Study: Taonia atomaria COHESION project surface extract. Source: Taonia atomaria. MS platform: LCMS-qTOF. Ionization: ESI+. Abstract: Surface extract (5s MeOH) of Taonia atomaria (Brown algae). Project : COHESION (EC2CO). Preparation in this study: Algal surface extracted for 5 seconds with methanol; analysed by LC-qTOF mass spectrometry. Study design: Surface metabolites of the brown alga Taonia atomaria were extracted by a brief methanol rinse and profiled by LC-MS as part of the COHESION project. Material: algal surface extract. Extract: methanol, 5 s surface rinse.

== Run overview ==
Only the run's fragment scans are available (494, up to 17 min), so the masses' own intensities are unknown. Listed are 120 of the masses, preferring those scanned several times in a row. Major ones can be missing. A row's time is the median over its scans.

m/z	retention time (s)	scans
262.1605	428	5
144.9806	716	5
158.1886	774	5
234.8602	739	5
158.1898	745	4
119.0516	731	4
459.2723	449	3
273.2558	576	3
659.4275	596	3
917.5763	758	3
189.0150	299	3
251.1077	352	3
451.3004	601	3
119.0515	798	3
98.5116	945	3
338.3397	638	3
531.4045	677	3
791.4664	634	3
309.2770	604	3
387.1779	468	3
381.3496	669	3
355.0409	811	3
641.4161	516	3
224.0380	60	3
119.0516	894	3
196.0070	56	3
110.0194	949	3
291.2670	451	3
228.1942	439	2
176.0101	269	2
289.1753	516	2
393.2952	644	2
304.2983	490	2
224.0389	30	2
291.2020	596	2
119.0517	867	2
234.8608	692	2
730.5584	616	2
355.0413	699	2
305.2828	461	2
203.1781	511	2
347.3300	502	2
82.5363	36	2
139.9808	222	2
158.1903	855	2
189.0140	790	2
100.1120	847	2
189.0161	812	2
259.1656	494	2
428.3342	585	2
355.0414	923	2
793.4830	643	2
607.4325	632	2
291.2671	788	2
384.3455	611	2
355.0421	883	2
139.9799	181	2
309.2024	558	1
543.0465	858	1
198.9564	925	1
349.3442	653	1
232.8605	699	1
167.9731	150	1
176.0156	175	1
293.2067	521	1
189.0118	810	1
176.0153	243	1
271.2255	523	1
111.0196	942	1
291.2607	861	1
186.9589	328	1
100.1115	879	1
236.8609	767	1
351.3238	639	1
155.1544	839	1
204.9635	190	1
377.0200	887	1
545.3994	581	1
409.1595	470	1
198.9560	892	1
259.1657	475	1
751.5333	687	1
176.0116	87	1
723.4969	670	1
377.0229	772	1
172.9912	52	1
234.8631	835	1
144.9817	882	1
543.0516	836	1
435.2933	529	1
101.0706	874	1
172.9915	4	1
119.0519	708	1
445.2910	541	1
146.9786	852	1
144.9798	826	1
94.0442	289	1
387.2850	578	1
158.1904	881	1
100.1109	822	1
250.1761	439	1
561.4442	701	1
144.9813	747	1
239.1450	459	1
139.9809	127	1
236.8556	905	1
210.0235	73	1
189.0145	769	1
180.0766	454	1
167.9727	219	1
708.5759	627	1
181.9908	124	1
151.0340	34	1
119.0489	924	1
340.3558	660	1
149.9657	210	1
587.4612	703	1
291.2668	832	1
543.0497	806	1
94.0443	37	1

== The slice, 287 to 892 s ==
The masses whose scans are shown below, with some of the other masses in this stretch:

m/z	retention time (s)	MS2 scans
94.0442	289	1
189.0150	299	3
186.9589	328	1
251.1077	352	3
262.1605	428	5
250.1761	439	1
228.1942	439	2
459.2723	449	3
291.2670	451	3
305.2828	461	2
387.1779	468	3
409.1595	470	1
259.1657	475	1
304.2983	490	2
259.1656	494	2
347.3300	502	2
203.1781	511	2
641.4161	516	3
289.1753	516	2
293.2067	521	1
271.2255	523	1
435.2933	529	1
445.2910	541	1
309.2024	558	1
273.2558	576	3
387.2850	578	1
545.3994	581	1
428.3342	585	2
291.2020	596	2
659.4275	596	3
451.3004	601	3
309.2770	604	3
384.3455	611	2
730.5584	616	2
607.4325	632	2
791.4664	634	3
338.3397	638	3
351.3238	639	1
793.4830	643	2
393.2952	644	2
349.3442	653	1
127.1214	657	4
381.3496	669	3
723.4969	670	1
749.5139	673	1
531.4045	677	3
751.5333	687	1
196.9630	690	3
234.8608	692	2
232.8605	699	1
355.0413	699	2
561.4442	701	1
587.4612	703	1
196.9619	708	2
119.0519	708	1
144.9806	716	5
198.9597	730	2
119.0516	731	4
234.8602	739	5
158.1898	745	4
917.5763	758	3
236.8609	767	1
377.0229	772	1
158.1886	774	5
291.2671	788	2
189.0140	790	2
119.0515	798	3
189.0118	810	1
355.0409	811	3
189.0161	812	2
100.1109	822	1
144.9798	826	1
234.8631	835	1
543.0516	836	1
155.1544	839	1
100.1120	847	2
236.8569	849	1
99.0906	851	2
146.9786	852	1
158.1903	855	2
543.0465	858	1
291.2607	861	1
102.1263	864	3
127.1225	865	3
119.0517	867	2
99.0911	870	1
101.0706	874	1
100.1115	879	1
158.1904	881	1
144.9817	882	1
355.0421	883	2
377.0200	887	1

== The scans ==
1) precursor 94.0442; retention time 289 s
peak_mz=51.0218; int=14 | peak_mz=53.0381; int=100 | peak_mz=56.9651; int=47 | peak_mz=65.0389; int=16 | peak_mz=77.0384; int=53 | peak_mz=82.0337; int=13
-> Not annotated.

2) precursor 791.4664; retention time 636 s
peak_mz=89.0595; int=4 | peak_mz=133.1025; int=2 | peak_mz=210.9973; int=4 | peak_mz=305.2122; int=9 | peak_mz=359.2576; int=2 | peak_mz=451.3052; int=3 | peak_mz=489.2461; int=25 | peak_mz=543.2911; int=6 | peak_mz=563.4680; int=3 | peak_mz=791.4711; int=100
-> Fragments with one fitting formula: 89.0595 C4H9O2+. Possible markers: 89.0595 (polyethylene glycol unit).

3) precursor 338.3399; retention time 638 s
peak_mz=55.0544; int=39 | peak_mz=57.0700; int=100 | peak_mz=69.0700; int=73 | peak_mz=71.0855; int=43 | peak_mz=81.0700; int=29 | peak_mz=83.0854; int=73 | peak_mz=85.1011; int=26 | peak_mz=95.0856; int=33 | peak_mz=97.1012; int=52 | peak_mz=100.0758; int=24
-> C22H44NO+; most likely C22H43NO as [M+H]+. No structure assigned.
Fragment ions:
55.0544 = C4H7+
57.0700 = C4H9+
69.0700 = C5H9+
71.0855 = C5H11+
81.0700 = C6H9+
83.0854 = C6H11+
85.1011 = C6H13+
95.0856 = C7H11+
97.1012 = C7H13+
100.0758 = C5H10NO+

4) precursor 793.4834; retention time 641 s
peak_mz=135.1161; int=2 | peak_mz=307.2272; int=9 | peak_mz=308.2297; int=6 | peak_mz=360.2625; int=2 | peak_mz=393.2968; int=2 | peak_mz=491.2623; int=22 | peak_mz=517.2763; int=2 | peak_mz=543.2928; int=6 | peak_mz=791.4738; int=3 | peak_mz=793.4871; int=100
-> Fragments with one fitting formula: 135.1161 C10H15+.

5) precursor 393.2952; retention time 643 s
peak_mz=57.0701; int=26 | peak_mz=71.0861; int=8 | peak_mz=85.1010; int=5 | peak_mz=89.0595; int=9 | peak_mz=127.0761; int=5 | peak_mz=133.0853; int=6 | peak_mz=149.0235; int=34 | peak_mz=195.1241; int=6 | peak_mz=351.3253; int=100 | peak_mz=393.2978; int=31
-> Tentative composition C22H42NaO4+. Some main peaks are unassigned, so the spectrum may be mixed.

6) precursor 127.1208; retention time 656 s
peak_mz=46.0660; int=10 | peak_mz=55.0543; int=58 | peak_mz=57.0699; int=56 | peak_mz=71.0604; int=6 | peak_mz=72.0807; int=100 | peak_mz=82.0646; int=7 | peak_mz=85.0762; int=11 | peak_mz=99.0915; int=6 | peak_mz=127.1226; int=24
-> Fragments with one fitting formula: 99.0915 C5H11N2+, 82.0646 C5H8N+, 46.0660 C2H8N+.

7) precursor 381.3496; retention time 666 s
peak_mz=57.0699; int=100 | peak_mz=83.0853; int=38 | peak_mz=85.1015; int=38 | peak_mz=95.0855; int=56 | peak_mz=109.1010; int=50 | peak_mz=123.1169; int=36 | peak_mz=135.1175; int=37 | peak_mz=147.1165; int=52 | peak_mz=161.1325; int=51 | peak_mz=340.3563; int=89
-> Fragments with one fitting formula: 161.1325 C12H17+, 147.1165 C11H15+, 135.1175 C10H15+, 123.1169 C9H15+, 109.1010 C8H13+, 95.0855 C7H11+, 85.1015 C6H13+, 83.0853 C6H11+, 57.0699 C4H9+.

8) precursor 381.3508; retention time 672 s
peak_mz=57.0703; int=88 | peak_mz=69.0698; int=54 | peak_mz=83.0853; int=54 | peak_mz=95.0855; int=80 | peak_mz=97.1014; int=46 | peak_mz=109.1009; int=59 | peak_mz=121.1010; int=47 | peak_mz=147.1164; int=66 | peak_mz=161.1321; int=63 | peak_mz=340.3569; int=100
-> Fragments with one fitting formula: 161.1321 C12H17+, 147.1164 C11H15+, 121.1010 C9H13+, 109.1009 C8H13+, 97.1014 C7H13+, 95.0855 C7H11+, 83.0853 C6H11+, 69.0698 C5H9+, 57.0703 C4H9+.

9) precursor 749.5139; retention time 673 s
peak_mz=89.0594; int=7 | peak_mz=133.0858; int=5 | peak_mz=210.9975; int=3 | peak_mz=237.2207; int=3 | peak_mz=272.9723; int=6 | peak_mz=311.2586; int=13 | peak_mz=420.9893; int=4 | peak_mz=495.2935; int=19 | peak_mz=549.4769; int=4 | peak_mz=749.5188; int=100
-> Fragments with one fitting formula: 89.0594 C4H9O2+. Possible markers: 89.0594 (polyethylene glycol unit).

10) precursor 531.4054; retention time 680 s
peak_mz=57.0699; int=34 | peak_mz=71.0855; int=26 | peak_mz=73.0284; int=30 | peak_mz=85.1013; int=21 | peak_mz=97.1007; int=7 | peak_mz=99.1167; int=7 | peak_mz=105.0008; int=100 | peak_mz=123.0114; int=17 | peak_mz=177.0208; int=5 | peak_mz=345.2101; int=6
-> Likely CCCCCCCCCCCCOC(=O)CCSCCC(=O)OCCCCCCC(O)CCCCC or a close isomer (C30H58O5S, [M+H]+).
Fragment ions:
57.0699 = C4H9+
71.0855 = C5H11+
73.0284 = C3H5O2+
85.1013 = C6H13+
97.1007 = C7H13+
99.1167 = C7H15+
105.0008 = C3H5O2S+
123.0114 = C3H7O3S+
177.0208 = C6H9O4S+
345.2101 = C18H33O4S+

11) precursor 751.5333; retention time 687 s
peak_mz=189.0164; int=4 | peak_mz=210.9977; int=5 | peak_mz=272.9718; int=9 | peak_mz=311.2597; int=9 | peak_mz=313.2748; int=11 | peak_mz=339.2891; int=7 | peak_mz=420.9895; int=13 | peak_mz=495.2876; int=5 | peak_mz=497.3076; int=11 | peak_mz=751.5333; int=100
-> Unassigned.

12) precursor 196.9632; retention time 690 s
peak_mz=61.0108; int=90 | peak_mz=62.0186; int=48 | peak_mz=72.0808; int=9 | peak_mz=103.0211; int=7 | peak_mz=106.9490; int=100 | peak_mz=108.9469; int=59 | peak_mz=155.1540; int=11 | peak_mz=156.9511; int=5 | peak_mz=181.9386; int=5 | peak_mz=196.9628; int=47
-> Tentative composition C5H10BrOS+.
Possible structures for C5H10BrOS [M]+ (probability):
C[S+](C)CC(=O)CBr (in silico) 0.05
CC(Br)C(=O)[S+](C)C (in silico) 0.04
CC(=O)C(Br)[S+](C)C (in silico) 0.03
other 0.88
Fragment ions:
61.0108 = C2H5S+
103.0211 = C4H7OS+
106.9490 = C2H4Br+
196.9628 = C5H10BrOS+ precursor

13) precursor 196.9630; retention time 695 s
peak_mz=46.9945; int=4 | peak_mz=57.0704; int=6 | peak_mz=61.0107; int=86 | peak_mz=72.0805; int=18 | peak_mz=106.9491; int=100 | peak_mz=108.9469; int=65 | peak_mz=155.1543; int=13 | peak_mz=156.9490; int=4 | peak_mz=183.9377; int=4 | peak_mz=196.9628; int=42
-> Tentative composition C5H10BrOS+.
Possible structures for C5H10BrOS [M]+ (probability):
C[S+](C)CC(=O)CBr (in silico) 0.05
CC(Br)C(=O)[S+](C)C (in silico) 0.04
CC(=O)C(Br)[S+](C)C (in silico) 0.03
other 0.88
Fragment ions:
46.9945 = CH3S+
57.0704 = C4H9+
61.0107 = C2H5S+
106.9491 = C2H4Br+
196.9628 = C5H10BrOS+ precursor

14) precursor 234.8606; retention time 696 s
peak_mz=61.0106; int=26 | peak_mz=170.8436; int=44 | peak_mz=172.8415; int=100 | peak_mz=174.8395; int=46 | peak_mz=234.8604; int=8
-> Likely inorganic or metal-containing ion.

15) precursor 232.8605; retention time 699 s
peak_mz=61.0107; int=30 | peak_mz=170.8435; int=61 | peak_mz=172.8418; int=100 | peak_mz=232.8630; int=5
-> Likely inorganic or metal-containing ion.

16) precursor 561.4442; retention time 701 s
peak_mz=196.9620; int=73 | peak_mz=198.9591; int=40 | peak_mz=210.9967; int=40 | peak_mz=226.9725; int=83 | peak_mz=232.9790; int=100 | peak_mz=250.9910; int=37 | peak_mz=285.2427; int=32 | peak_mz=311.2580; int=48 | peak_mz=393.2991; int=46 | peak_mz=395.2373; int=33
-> Not annotated.

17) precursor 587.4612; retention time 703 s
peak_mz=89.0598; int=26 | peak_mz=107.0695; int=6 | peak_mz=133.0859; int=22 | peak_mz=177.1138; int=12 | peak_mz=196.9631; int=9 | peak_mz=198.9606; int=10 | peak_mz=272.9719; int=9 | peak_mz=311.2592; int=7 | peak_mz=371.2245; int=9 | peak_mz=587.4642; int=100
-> Tentative composition C35H64NaO5+. This spectrum alone may not be enough to confirm it.

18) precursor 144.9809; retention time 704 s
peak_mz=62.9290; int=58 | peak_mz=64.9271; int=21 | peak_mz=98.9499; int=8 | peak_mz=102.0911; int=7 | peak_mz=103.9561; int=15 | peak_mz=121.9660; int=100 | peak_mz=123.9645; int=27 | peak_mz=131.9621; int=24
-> Likely inorganic or metal-containing ion.

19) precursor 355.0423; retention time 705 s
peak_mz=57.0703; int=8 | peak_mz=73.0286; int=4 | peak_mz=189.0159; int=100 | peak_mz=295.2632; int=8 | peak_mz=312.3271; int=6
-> Tentative composition C16H12NaO8+. A better scan would help confirm this.
Fragment ions:
73.0286 = C3H5O2+
189.0159 = C8H6NaO4+

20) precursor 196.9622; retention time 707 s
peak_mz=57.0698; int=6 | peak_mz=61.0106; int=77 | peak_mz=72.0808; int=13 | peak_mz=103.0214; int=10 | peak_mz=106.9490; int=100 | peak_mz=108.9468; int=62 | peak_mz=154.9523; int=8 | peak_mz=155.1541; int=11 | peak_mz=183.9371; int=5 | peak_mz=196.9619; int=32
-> Tentative composition C5H10BrOS+.
Possible structures for C5H10BrOS [M]+ (probability):
C[S+](C)CC(=O)CBr (in silico) 0.05
CC(Br)C(=O)[S+](C)C (in silico) 0.04
CC(=O)C(Br)[S+](C)C (in silico) 0.03
other 0.88
Fragment ions:
57.0698 = C4H9+
61.0106 = C2H5S+
103.0214 = C4H7OS+
106.9490 = C2H4Br+
154.9523 = C3H8BrS+
196.9619 = C5H10BrOS+ precursor

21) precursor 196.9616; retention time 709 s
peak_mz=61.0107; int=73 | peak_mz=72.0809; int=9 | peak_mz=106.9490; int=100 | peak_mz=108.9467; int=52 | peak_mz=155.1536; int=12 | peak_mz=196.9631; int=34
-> Tentative composition C5H10BrOS+.
Possible structures for C5H10BrOS [M]+ (probability):
C[S+](C)CC(=O)CBr (in silico) 0.05
CC(Br)C(=O)[S+](C)C (in silico) 0.04
CC(=O)C(Br)[S+](C)C (in silico) 0.03
other 0.88
Fragment ions:
61.0107 = C2H5S+
106.9490 = C2H4Br+
196.9631 = C5H10BrOS+ precursor

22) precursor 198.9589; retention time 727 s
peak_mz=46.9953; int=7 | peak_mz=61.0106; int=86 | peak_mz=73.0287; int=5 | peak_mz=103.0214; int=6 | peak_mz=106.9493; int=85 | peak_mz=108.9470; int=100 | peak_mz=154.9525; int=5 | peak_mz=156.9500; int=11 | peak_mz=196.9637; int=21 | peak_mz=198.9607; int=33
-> Neutral losses: C2H2O to 156.9500.

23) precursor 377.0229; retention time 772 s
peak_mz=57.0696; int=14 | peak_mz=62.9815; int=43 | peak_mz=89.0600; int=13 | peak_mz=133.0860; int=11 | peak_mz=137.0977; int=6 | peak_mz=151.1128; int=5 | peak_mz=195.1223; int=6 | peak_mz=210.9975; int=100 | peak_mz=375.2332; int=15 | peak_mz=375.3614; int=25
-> Fragments with one fitting formula: 89.0600 C4H9O2+, 57.0696 C4H9+.

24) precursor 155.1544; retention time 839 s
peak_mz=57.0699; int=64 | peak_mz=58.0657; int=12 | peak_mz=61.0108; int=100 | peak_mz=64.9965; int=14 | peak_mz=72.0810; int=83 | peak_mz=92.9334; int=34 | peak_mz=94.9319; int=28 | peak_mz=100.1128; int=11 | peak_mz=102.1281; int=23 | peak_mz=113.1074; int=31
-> Neutral losses: C3H6 to 113.1074. Fragments with one fitting formula: 113.1074 C6H13N2+, 102.1281 C6H16N+, 100.1128 C6H14N+, 72.0810 C4H10N+, 58.0657 C3H8N+, 57.0699 C4H9+.

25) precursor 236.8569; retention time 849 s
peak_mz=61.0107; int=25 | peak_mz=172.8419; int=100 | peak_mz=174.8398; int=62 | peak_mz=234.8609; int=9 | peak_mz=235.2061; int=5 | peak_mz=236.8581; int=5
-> Likely inorganic or metal-containing ion.

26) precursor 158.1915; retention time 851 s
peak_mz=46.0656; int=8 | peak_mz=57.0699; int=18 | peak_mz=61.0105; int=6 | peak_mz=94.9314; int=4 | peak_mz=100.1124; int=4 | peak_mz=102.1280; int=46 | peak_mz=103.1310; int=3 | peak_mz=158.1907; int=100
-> Fragments with one fitting formula: 102.1280 C6H16N+, 100.1124 C6H14N+, 57.0699 C4H9+, 46.0656 C2H8N+.

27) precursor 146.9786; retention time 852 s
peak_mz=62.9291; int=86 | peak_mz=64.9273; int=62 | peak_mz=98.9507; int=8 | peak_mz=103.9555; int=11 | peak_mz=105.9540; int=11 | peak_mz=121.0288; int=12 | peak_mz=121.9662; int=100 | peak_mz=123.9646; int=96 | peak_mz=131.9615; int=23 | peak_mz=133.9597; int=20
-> Likely inorganic or metal-containing ion.

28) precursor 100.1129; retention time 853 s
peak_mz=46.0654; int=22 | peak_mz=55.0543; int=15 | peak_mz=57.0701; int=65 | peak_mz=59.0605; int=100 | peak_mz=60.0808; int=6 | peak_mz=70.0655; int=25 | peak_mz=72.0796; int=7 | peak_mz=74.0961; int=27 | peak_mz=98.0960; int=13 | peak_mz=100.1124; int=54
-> C6H14N+; most likely C6H13N as [M+H]+. No structure assigned.
Fragment ions:
46.0654 = C2H8N+
55.0543 = C4H7+
57.0701 = C4H9+
60.0808 = C3H10N+
70.0655 = C4H8N+
74.0961 = C4H12N+
100.1124 = C6H14N+ precursor

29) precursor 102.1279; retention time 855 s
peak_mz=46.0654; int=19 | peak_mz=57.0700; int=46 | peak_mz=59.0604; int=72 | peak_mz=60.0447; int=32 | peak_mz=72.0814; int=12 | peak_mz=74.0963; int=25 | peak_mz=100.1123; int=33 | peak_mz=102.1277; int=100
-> C6H16N+; most likely C6H15N as [M+H]+. No structure assigned.

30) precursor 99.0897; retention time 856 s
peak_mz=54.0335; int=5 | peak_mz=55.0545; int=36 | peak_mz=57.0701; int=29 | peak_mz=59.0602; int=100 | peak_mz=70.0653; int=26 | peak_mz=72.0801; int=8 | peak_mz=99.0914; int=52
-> C5H11N2+; most likely C5H10N2 as [M+H]+. No structure assigned.
Fragment ions:
54.0335 = C3H4N+
55.0545 = C4H7+
57.0701 = C4H9+
59.0602 = C2H7N2+
70.0653 = C4H8N+
72.0801 = C4H10N+
99.0914 = C5H11N2+ precursor

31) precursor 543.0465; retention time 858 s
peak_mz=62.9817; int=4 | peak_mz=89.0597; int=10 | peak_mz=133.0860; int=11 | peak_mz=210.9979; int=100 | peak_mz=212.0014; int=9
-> Tentative formulas, best first: C25H20O10PS+ 0.75. Top candidate: [M+H]+ of C25H19O10PS. Fragments with one fitting formula: 89.0597 C4H9O2+.

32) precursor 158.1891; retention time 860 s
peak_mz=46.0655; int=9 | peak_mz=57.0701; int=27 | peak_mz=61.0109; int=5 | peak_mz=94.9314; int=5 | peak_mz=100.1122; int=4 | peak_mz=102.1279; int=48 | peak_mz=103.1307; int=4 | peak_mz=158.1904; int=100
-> C10H24N+; most likely C10H23N as [M+H]+. No structure assigned.
Possible structures for C10H23N [M+H]+ (probability):
N-butyl-N-ethylbutan-1-amine, CCCCN(CC)CCCC 0.08
N,N-dipropylbutan-1-amine, CCCCN(CCC)CCC 0.06
other 0.86
Fragment ions:
46.0655 = C2H8N+
57.0701 = C4H9+
100.1122 = C6H14N+
102.1279 = C6H16N+
158.1904 = C10H24N+ precursor

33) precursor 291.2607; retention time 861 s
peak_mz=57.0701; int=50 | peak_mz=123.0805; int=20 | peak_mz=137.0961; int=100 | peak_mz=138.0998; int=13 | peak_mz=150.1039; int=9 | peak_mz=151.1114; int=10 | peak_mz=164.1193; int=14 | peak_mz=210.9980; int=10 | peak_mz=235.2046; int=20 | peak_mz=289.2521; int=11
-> Fragments with one fitting formula: 57.0701 C4H9+.

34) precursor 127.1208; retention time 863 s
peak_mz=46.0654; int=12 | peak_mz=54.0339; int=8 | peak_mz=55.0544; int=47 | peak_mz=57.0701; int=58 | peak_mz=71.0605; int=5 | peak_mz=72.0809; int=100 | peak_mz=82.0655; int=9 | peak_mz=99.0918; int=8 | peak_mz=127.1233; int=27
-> Fragments with one fitting formula: 46.0654 C2H8N+.

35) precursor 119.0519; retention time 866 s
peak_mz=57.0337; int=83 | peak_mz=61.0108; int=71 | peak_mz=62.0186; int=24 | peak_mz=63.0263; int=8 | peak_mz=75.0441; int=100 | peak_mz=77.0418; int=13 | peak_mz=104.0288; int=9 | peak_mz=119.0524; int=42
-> Ion formula C5H11OS+; adduct and structure open. Class: Organooxygen compounds.
Fragment ions:
57.0337 = C3H5O+
61.0108 = C2H5S+
63.0263 = C2H7S+
77.0418 = C3H9S+
119.0524 = C5H11OS+ precursor

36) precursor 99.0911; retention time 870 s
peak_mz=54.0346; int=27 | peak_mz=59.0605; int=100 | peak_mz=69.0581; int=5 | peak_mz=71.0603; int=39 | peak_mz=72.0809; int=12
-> C5H11N2+; most likely C5H10N2 as [M+H]+. No structure assigned.
Fragment ions:
54.0346 = C3H4N+
59.0605 = C2H7N2+
71.0603 = C3H7N2+
72.0809 = C4H10N+

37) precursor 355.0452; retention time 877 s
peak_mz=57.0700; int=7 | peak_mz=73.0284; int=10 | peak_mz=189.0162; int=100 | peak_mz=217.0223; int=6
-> Fragments with one fitting formula: 73.0284 C3H5O2+, 57.0700 C4H9+.

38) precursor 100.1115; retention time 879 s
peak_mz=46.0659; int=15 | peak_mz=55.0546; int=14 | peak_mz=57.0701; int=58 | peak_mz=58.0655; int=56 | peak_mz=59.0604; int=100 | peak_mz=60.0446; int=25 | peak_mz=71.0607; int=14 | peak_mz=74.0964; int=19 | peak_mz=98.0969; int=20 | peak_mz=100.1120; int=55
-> C6H14N+; most likely C6H13N as [M+H]+. No structure assigned.
Fragment ions:
46.0659 = C2H8N+
55.0546 = C4H7+
57.0701 = C4H9+
58.0655 = C3H8N+
74.0964 = C4H12N+
100.1120 = C6H14N+ precursor

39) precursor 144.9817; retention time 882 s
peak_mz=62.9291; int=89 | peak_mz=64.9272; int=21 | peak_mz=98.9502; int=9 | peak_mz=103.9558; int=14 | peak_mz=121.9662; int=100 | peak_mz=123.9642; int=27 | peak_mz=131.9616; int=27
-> Likely inorganic or metal-containing ion.

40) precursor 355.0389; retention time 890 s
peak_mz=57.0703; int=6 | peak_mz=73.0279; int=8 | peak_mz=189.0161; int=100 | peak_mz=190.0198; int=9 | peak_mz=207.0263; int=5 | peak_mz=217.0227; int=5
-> Tentative formulas, best first: C14H15N2O5S2+ 0.44. Fragments with one fitting formula: 73.0279 C3H5O2+, 57.0703 C4H9+.

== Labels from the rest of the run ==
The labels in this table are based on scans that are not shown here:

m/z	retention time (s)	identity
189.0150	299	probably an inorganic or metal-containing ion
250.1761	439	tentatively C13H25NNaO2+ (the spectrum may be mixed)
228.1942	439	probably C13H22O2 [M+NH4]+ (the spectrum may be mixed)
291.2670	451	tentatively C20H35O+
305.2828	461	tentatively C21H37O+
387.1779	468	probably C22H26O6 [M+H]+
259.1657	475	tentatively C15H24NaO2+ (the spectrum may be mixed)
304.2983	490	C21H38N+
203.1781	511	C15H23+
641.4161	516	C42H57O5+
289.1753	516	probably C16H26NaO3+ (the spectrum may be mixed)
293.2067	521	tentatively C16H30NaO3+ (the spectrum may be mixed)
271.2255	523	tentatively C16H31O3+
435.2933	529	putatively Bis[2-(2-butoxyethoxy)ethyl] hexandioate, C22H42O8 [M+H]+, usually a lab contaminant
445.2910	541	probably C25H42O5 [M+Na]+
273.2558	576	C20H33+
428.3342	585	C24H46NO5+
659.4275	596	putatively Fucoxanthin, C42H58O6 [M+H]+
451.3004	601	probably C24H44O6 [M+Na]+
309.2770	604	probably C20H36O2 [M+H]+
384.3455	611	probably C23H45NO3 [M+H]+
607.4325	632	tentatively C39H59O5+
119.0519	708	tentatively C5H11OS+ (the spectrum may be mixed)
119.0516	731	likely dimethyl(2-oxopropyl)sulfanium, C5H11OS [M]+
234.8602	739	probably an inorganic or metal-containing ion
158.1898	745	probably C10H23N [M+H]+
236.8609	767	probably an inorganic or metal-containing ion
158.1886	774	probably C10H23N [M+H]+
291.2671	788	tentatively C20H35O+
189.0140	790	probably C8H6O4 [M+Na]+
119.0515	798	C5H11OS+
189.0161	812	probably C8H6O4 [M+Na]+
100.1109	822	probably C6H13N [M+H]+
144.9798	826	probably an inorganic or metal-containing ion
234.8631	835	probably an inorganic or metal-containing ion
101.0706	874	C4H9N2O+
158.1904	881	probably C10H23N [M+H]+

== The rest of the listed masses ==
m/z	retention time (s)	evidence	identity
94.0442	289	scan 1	not assigned
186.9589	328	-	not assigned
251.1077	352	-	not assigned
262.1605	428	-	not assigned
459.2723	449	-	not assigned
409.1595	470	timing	probably [M+Na]+ of the molecule that gives 387.1779 (C22H26O6)
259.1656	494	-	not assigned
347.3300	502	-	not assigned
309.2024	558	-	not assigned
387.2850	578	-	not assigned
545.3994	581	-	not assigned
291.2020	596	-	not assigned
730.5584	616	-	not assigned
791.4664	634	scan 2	not assigned
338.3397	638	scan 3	probably C22H43NO [M+H]+
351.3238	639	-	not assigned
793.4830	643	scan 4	not assigned
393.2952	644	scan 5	tentatively C22H42NaO4+ (the spectrum may be mixed)
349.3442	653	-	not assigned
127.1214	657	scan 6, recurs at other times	not assigned (perhaps background, or a peak's tail)
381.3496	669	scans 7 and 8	not assigned
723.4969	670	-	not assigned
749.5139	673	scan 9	not assigned
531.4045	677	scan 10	likely CCCCCCCCCCCCOC(=O)CCSCCC(=O)OCCCCCCC(O)CCCCC or an isomer, C30H58O5S [M+H]+, usually a lab contaminant
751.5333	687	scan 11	not assigned
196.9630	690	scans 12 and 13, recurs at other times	tentatively C5H10BrOS+ (perhaps background, or a peak's tail)
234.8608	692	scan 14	probably an inorganic or metal-containing ion
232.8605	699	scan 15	probably an inorganic or metal-containing ion
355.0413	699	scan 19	tentatively C16H12NaO8+
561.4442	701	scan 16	not assigned
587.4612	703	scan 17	tentatively C35H64NaO5+
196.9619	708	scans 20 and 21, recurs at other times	tentatively C5H10BrOS+ (perhaps background, or a peak's tail)
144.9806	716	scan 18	probably an inorganic or metal-containing ion
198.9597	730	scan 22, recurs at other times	not assigned (perhaps background, or a peak's tail)
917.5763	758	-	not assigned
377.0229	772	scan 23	not assigned
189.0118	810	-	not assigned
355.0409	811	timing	probably [2M+Na]+ of the molecule that gives 189.0161 (C8H6O4)
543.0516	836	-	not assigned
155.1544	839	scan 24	not assigned
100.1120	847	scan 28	probably C6H13N [M+H]+
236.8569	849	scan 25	probably an inorganic or metal-containing ion
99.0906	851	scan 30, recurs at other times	probably C5H10N2 [M+H]+ (perhaps background, or a peak's tail)
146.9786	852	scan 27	probably an inorganic or metal-containing ion
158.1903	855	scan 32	probably C10H23N [M+H]+
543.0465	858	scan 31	not assigned
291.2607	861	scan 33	not assigned
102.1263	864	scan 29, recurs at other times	probably C6H15N [M+H]+ (perhaps background, or a peak's tail)
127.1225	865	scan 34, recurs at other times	not assigned (perhaps background, or a peak's tail)
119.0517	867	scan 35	C5H11OS+
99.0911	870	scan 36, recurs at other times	probably C5H10N2 [M+H]+ (perhaps background, or a peak's tail)
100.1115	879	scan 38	probably C6H13N [M+H]+
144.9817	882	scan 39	probably an inorganic or metal-containing ion
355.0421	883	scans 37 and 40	not assigned
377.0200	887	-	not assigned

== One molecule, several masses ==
- At 468 s, 2 masses probably come from one molecule, C22H26O6: 387.1779 [M+H]+ and 409.1595 [M+Na]+.
- At 812 s, 2 masses probably come from one molecule, C8H6O4: 189.0161 [M+Na]+ and 355.0409 [2M+Na]+.